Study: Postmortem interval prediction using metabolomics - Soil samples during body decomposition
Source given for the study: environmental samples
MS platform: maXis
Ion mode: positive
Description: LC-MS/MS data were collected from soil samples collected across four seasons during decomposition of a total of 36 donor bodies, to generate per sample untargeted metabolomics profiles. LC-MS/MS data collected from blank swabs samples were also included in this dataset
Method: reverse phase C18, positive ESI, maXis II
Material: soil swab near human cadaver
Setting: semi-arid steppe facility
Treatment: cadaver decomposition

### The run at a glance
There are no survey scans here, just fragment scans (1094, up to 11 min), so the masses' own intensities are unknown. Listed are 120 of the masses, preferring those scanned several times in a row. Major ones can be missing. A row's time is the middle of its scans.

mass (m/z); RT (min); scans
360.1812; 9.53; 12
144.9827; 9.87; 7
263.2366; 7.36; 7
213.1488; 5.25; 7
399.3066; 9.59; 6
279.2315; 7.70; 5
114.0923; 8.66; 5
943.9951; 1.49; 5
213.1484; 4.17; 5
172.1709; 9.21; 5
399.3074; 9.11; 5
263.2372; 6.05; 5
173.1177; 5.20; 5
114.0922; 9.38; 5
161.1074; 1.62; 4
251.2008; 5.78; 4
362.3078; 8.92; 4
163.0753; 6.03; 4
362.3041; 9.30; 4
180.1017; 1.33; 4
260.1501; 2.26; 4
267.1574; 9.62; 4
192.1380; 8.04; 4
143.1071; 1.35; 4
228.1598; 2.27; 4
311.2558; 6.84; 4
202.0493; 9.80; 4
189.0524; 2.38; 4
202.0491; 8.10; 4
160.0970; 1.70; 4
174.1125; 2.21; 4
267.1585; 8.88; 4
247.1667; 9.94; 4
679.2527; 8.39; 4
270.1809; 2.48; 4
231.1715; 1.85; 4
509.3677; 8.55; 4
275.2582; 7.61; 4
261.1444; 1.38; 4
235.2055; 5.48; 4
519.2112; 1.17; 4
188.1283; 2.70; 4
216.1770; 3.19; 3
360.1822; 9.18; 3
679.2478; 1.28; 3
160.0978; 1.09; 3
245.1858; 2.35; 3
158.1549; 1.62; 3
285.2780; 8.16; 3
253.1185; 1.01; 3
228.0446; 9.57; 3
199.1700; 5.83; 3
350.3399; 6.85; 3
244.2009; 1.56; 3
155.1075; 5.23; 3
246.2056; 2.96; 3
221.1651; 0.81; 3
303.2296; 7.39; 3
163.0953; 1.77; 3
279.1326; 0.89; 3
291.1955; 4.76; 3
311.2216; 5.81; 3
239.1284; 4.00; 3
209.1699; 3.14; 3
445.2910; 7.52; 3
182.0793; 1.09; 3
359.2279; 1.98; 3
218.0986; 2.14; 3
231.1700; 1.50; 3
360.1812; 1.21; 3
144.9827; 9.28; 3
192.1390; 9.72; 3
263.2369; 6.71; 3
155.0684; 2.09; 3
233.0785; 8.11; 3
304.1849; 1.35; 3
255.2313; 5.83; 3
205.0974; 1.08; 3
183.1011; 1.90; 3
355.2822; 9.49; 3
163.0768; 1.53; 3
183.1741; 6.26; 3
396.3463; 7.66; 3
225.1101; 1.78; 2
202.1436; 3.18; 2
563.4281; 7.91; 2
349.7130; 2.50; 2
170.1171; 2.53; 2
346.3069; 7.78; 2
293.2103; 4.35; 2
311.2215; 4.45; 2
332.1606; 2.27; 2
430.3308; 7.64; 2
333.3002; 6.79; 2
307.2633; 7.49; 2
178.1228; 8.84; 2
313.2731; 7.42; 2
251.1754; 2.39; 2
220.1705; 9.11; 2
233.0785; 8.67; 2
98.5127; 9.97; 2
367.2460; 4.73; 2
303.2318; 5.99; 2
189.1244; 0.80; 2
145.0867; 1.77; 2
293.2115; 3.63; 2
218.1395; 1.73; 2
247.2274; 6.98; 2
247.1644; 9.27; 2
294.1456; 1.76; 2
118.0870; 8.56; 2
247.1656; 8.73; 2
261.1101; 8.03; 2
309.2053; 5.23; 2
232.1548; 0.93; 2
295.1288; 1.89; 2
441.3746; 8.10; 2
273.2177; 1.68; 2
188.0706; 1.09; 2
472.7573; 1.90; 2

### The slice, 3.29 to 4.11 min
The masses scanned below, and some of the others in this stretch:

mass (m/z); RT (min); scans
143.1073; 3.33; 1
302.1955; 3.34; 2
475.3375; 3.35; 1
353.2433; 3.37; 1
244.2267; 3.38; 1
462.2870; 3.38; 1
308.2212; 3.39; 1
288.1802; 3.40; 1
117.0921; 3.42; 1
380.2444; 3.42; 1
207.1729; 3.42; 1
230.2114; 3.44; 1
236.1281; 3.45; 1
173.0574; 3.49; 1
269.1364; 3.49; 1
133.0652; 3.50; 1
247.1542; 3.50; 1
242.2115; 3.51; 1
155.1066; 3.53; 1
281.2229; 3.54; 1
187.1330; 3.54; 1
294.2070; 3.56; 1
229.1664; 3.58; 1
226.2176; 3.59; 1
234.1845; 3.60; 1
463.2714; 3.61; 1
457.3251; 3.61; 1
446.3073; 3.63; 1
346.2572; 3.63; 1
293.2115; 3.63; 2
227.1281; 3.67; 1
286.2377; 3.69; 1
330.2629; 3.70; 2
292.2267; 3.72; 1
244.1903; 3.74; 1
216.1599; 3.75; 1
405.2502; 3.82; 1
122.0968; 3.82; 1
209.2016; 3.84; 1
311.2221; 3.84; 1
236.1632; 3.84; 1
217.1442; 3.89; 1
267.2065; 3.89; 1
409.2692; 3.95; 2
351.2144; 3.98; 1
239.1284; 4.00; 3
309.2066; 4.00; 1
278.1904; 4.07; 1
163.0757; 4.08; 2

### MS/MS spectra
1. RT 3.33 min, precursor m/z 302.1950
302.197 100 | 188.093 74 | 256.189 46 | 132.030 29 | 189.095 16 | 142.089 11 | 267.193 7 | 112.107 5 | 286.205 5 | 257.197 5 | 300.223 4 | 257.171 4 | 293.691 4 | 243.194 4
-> Best ion formula, uncertain: C15H28NO5+. This scan alone may not settle the call. (p = 0.70).
Peak assignments: 132.030 C4H6NO4+; 188.093 C8H14NO4+; 243.194 C14H27O3+ (loss of CHNO2); 256.189 C14H26NO3+ (loss of CH2O2); 302.197 C15H28NO5+ precursor

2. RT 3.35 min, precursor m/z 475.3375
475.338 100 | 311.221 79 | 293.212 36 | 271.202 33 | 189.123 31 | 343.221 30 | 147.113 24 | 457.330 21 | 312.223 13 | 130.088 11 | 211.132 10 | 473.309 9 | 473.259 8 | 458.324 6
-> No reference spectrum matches. No confident formula. Neutral losses: H2O to 457.330.

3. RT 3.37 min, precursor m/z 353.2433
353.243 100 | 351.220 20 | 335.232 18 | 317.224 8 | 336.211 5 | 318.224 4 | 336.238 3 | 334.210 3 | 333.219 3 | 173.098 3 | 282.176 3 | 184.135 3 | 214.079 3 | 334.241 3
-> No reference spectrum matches. No confident formula. Neutral losses: H2O to 335.232, 2 H2O to 317.224.

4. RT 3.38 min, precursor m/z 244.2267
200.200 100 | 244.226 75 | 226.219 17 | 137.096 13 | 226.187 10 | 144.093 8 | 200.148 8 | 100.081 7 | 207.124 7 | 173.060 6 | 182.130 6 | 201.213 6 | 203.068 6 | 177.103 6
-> Ion formula C14H30NO2+; adduct and structure open. (p = 0.94).
Peak assignments: 200.200 C12H26NO+ (loss of C2H4O); 226.219 C14H28NO+ (loss of H2O); 244.226 C14H30NO2+ precursor

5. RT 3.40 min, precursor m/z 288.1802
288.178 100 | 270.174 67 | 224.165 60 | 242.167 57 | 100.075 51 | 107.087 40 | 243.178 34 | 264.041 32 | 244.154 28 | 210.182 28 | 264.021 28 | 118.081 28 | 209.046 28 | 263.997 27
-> Best ion formula, uncertain: C14H26NO5+. The call may need more than this one scan.

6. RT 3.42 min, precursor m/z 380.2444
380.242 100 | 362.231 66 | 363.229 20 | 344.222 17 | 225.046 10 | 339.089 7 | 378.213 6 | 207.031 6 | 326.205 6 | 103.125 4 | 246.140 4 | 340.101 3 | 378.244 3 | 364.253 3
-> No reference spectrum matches. No confident formula. Neutral losses: 2 H2O to 344.222. Low-mass fragments fit 103.125 C5H15N2+.

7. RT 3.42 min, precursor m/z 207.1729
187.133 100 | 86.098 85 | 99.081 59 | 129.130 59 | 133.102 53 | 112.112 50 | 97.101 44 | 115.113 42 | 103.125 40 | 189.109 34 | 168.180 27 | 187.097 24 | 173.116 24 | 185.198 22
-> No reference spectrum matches. No confident formula. Low-mass fragments fit 115.113 C7H15O+, 103.125 C5H15N2+, 97.101 C7H13+, 86.098 C5H12N+. Commonly read as 86.098 (leucine or isoleucine immonium), though other structures fit.

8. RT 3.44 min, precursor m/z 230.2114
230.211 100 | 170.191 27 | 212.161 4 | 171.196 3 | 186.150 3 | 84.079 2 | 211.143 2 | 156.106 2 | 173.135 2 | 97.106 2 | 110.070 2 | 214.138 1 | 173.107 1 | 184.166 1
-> C13H28NO2+; most likely C13H27NO2 as [M+H]+. No structure assigned. (p = 0.83).
Peak assignments: 84.079 C5H10N+; 170.191 C11H24N+ (loss of C2H4O2); 186.150 C10H20NO2+ (loss of C3H8); 230.211 C13H28NO2+ precursor

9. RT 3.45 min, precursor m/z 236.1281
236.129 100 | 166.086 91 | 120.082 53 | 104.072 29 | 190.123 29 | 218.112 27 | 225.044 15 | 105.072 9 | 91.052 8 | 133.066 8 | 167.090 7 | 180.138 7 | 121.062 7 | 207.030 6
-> C13H18NO3+; most likely C13H17NO3 as [M+H]+. No structure assigned. (p = 0.83).
Chance of each structure for C13H17NO3 [M+H]+: Phe-C4:0, CCCC(=O)NC(Cc1ccccc1)C(=O)O, p=0.18; 2-(2-methylpropanoylamino)-3-phenylpropanoic acid, CC(C)C(=O)NC(Cc1ccccc1)C(=O)O, p=0.13; something else, p=0.69
Peak assignments: 104.072 C4H10NO2+; 120.082 C8H10N+; 133.066 C9H9O+; 166.086 C9H12NO2+ (loss of C4H6O); 180.138 C11H18NO+ (loss of C2O2); 190.123 C12H16NO+ (loss of CH2O2); 236.129 C13H18NO3+ precursor

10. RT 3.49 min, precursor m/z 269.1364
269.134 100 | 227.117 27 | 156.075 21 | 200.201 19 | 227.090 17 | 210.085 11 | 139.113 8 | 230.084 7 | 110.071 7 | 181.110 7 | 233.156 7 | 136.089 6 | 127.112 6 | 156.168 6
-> Ion formula C12H22NaO5+; adduct and structure open. Another ion of the same compound would help confirm this.

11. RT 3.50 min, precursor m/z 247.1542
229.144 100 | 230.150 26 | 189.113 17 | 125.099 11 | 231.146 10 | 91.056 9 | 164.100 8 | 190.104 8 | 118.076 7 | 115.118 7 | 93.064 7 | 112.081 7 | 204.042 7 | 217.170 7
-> [M+H]+ of C12H22O5; best candidate, uncertain: 9-(3-hydroxypropoxy)-9-oxononanoic acid, O=C(O)CCCCCCCC(=O)OCCCO. This scan alone may not settle the call. (p = 0.58).
Chance of each structure for C12H22O5 [M+H]+: 9-(3-hydroxypropoxy)-9-oxononanoic acid, O=C(O)CCCCCCCC(=O)OCCCO, p=0.58; 9-(2-hydroxypropoxy)-9-oxononanoic acid, CC(O)COC(=O)CCCCCCCC(=O)O, p=0.03; something else, p=0.39
Peak assignments: 189.113 C9H17O4+ (loss of C3H6O); 229.144 C12H21O4+ (loss of H2O)

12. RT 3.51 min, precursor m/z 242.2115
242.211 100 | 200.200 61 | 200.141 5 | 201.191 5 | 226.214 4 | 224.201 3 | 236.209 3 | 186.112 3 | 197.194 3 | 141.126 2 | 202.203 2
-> Best ion formula, uncertain: C14H28NO2+. (p = 0.74).
Chance of each structure for C14H27NO2 [M+H]+: N-(11-oxododecyl)acetamide, CC(=O)CCCCCCCCCCNC(C)=O, p=0.18; N-(10-oxododecyl)acetamide, CCC(=O)CCCCCCCCCNC(C)=O, p=0.14; N-(8-oxododecyl)acetamide, CCCCC(=O)CCCCCCCNC(C)=O, p=0.05; something else, p=0.63
Peak assignments: 141.126 C9H17O+; 200.200 C12H26NO+ (loss of C2H2O); 224.201 C14H26NO+ (loss of H2O); 242.211 C14H28NO2+ precursor

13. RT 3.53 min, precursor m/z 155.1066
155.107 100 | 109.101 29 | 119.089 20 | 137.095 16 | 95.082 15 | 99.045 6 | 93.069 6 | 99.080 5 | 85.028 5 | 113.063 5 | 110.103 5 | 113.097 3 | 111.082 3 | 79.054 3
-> C9H15O2+; most likely C9H14O2 as [M+H]+. No structure assigned. (p = 0.95).
Chance of each structure for C9H14O2 [M+H]+: Octahydrocoumarin, trans-(-)-, O=C1CCC2CCCCC2O1, p=0.17; 5-pent-1-enyloxolan-2-one, CCCC=CC1CCC(=O)O1, p=0.17; 5-(3-methylbut-1-enyl)oxolan-2-one, CC(C)C=CC1CCC(=O)O1, p=0.05; 5-(2,2-dimethylcyclopropyl)oxolan-2-one, CC1(C)CC1C1CCC(=O)O1, p=0.03; something else, p=0.58
Peak assignments: 79.054 C6H7+ (loss of C3H8O2); 85.028 C4H5O2+ (loss of C5H10); 93.069 C7H9+ (loss of C2H6O2); 99.045 C5H7O2+ (loss of C4H8); 99.080 C6H11O+ (loss of C3H4O); 109.101 C8H13+ (loss of CH2O2); 113.097 C7H13O+ (loss of C2H2O); 137.095 C9H13O+ (loss of H2O); 155.107 C9H15O2+ precursor

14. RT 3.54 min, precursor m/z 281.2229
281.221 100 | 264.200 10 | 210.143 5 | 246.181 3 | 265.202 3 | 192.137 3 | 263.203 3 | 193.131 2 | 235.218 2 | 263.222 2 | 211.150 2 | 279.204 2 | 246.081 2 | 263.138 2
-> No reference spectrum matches. No confident formula. Neutral losses: CH2O2 to 235.218.

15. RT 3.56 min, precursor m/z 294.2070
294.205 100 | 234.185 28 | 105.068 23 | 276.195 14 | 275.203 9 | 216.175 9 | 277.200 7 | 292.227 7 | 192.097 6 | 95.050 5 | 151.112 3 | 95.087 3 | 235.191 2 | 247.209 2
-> Best ion formula, uncertain: C17H28NO3+. (p = 0.71).
Peak assignments: 95.050 C6H7O+; 105.068 C8H9+; 151.112 C10H15O+; 216.175 C15H22N+ (loss of C2H6O3); 234.185 C15H24NO+ (loss of C2H4O2); 276.195 C17H26NO2+ (loss of H2O); 294.205 C17H28NO3+ precursor

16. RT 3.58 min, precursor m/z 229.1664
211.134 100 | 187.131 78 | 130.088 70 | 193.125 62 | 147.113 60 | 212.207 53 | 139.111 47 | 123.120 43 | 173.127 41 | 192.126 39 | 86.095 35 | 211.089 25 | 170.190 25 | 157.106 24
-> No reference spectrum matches. No confident formula. Low-mass fragments fit 130.088 C6H12NO2+, 86.095 C5H12N+. Commonly read as 86.095 (leucine or isoleucine immonium), though other structures fit.

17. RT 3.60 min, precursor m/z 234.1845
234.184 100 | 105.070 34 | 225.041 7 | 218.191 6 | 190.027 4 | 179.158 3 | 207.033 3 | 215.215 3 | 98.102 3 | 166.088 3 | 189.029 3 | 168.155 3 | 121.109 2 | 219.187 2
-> Ion formula C15H24NO+; adduct and structure open. (p = 0.91).
Peak assignments: 105.070 C8H9+; 234.184 C15H24NO+ precursor

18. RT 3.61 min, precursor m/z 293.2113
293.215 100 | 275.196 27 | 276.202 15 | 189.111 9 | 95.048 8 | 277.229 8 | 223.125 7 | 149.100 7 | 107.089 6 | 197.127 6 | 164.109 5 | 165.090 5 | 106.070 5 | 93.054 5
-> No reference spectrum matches. No confident formula. Low-mass fragments fit 93.054 C3H9O3+.

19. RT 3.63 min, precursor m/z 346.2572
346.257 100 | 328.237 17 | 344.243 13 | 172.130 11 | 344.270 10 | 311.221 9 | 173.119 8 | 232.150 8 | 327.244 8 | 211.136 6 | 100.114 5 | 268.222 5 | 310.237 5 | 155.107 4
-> Best ion formula, uncertain: C18H36NO5+. The call may need more than this one scan.

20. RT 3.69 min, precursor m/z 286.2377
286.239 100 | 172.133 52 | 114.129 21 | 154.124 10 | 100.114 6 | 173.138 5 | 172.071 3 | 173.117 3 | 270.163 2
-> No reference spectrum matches. Candidate ion formulas, none certain: C16H32NO3+ 0.76. If right, neutral C16H31NO3, [M+H]+. Under C16H32NO3+: assigned product ions: 173.117 C9H17O3+, 172.133 C9H18NO2+, 154.124 C9H16NO+, 114.129 C7H16N+.

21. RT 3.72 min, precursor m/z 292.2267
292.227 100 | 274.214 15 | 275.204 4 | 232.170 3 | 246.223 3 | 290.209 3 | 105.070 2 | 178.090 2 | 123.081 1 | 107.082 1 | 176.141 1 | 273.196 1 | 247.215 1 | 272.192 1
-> C18H30NO2+; most likely C18H29NO2 as [M+H]+. No structure assigned. (p = 0.80).
Peak assignments: 105.070 C8H9+; 123.081 C8H11O+; 232.170 C15H22NO+ (loss of C3H8O); 246.223 C17H28N+ (loss of CH2O2); 274.214 C18H28NO+ (loss of H2O); 292.227 C18H30NO2+ precursor

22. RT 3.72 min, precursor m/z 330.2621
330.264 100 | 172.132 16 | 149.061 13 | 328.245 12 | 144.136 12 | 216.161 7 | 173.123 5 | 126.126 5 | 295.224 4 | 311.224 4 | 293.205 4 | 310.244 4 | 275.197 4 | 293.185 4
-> Best ion formula, uncertain: C18H36NO4+.

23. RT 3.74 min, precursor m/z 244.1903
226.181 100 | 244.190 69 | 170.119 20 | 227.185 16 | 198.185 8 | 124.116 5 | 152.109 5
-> C13H26NO3+; most likely C13H25NO3 as [M+H]+. No structure assigned. (p = 0.95).
Chance of each structure for C13H25NO3 [M+H]+: 9-(butylamino)-9-oxononanoic acid, CCCCNC(=O)CCCCCCCC(=O)O, p=0.31; CC(C)CNC(=O)CCCCCCCC(=O)O (in silico), p=0.12; something else, p=0.57
Peak assignments: 170.119 C9H16NO2+ (loss of C4H10O); 198.185 C12H24NO+ (loss of CH2O2); 226.181 C13H24NO2+ (loss of H2O); 244.190 C13H26NO3+ precursor

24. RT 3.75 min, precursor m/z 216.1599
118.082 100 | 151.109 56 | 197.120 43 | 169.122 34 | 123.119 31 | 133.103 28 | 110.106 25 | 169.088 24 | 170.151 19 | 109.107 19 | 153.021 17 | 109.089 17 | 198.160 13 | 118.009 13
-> Best ion formula, uncertain: C11H22NO3+. This scan alone may not settle the call. Much of the strong signal is not assigned to this ion.

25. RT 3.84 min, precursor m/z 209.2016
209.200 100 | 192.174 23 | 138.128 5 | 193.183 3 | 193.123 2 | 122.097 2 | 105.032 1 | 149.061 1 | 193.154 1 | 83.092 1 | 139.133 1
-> Ion formula C13H25N2+; adduct and structure open. (p = 0.94).
Peak assignments: 122.097 C8H12N+ (loss of C5H13N); 138.128 C9H16N+ (loss of C4H9N); 192.174 C13H22N+ (loss of NH3); 209.200 C13H25N2+ precursor

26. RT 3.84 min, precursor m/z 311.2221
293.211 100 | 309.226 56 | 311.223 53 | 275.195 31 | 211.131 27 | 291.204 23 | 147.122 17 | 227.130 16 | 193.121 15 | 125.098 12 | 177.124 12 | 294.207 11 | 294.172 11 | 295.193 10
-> C18H31O4+; most likely C18H30O4 as [M+H]+. No structure assigned. (p = 0.80).
Peak assignments: 125.098 C8H13O+; 193.121 C12H17O2+; 211.131 C12H19O3+; 227.130 C12H19O4+ (loss of C6H12); 293.211 C18H29O3+ (loss of H2O); 295.193 C17H27O4+ (loss of CH4); 311.223 C18H31O4+ precursor

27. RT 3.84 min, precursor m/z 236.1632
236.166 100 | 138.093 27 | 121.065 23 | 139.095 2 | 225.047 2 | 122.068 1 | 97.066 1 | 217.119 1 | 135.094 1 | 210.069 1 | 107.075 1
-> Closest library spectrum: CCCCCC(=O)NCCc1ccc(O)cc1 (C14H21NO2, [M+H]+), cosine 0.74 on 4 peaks; too weak to name it. Candidate ion formulas, none certain: C14H22NO2+ 0.73. If right, neutral C14H21NO2, [M+H]+. Under C14H22NO2+: fragment formulas: 138.093 C8H12NO+, 121.065 C8H9O+, 97.066 C6H9O+.

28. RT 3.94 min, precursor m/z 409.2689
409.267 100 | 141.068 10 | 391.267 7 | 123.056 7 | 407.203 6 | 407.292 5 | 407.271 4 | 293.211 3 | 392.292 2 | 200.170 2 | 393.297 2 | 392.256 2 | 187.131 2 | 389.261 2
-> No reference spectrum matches. No confident formula. Neutral losses: HF to 389.261.

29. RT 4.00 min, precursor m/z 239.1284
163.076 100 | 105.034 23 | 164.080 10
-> C13H19O4+; most likely C13H18O4 as [M+H]+. No structure assigned. (p = 1.00).
Peak assignments: 105.034 C7H5O+; 163.076 C10H11O2+ (loss of C3H8O2)

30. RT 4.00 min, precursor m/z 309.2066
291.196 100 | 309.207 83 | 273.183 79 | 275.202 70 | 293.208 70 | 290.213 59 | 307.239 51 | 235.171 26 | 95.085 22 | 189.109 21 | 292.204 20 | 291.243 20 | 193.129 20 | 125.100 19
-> Best ion formula, uncertain: C18H29O4+.

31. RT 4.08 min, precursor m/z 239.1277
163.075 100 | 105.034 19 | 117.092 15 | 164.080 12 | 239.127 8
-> C13H19O4+; most likely C13H18O4 as [M+H]+. No structure assigned. (p = 0.99).
Peak assignments: 105.034 C7H5O+; 117.092 C6H13O2+; 163.075 C10H11O2+ (loss of C3H8O2); 239.127 C13H19O4+ precursor

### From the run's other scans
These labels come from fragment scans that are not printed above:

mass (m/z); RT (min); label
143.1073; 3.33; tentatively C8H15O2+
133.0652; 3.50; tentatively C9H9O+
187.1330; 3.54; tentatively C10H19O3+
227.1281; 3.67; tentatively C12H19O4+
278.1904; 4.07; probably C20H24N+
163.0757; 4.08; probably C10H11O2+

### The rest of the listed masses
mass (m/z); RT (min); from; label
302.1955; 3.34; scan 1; tentatively C15H28NO5+
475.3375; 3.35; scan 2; unassigned
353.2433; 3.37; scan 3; unassigned
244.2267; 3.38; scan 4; C14H30NO2+
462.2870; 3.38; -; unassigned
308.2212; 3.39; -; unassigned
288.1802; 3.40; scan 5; tentatively C14H26NO5+
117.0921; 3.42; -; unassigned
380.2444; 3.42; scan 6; unassigned
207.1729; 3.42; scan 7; unassigned
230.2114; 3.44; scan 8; probably C13H27NO2 [M+H]+
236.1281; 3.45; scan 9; probably C13H17NO3 [M+H]+
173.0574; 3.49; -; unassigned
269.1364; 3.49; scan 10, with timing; probably [M+Na]+ of the molecule that gives 247.1542 (tentatively 9-(3-hydroxypropoxy)-9-oxononanoic acid), usually a lab contaminant
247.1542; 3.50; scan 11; tentatively 9-(3-hydroxypropoxy)-9-oxononanoic acid, C12H22O5 [M+H]+, usually a lab contaminant
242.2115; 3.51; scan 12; tentatively C14H28NO2+
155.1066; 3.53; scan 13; probably C9H14O2 [M+H]+
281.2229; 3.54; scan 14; unassigned
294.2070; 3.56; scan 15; tentatively C17H28NO3+
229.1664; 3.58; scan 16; unassigned
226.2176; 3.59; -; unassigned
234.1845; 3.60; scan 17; C15H24NO+
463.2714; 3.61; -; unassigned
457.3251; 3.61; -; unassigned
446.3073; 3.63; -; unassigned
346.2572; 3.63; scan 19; tentatively C18H36NO5+
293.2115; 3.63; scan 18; unassigned
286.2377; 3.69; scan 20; unassigned
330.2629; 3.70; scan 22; tentatively C18H36NO4+
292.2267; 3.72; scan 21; probably C18H29NO2 [M+H]+
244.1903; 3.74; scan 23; probably C13H25NO3 [M+H]+
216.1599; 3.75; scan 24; tentatively C11H22NO3+ (the spectrum may be mixed)
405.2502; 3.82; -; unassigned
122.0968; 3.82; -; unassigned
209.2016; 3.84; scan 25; C13H25N2+
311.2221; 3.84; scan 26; probably C18H30O4 [M+H]+
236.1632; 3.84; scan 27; unassigned
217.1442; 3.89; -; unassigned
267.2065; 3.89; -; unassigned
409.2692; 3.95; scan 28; unassigned
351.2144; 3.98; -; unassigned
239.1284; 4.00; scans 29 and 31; probably C13H18O4 [M+H]+
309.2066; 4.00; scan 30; tentatively C18H29O4+

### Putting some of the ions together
- At 3.50 min, 2 masses probably come from one molecule, tentatively 9-(3-hydroxypropoxy)-9-oxononanoic acid (C12H22O5), usually a lab contaminant: 247.1542 [M+H]+ and 269.1364 [M+Na]+.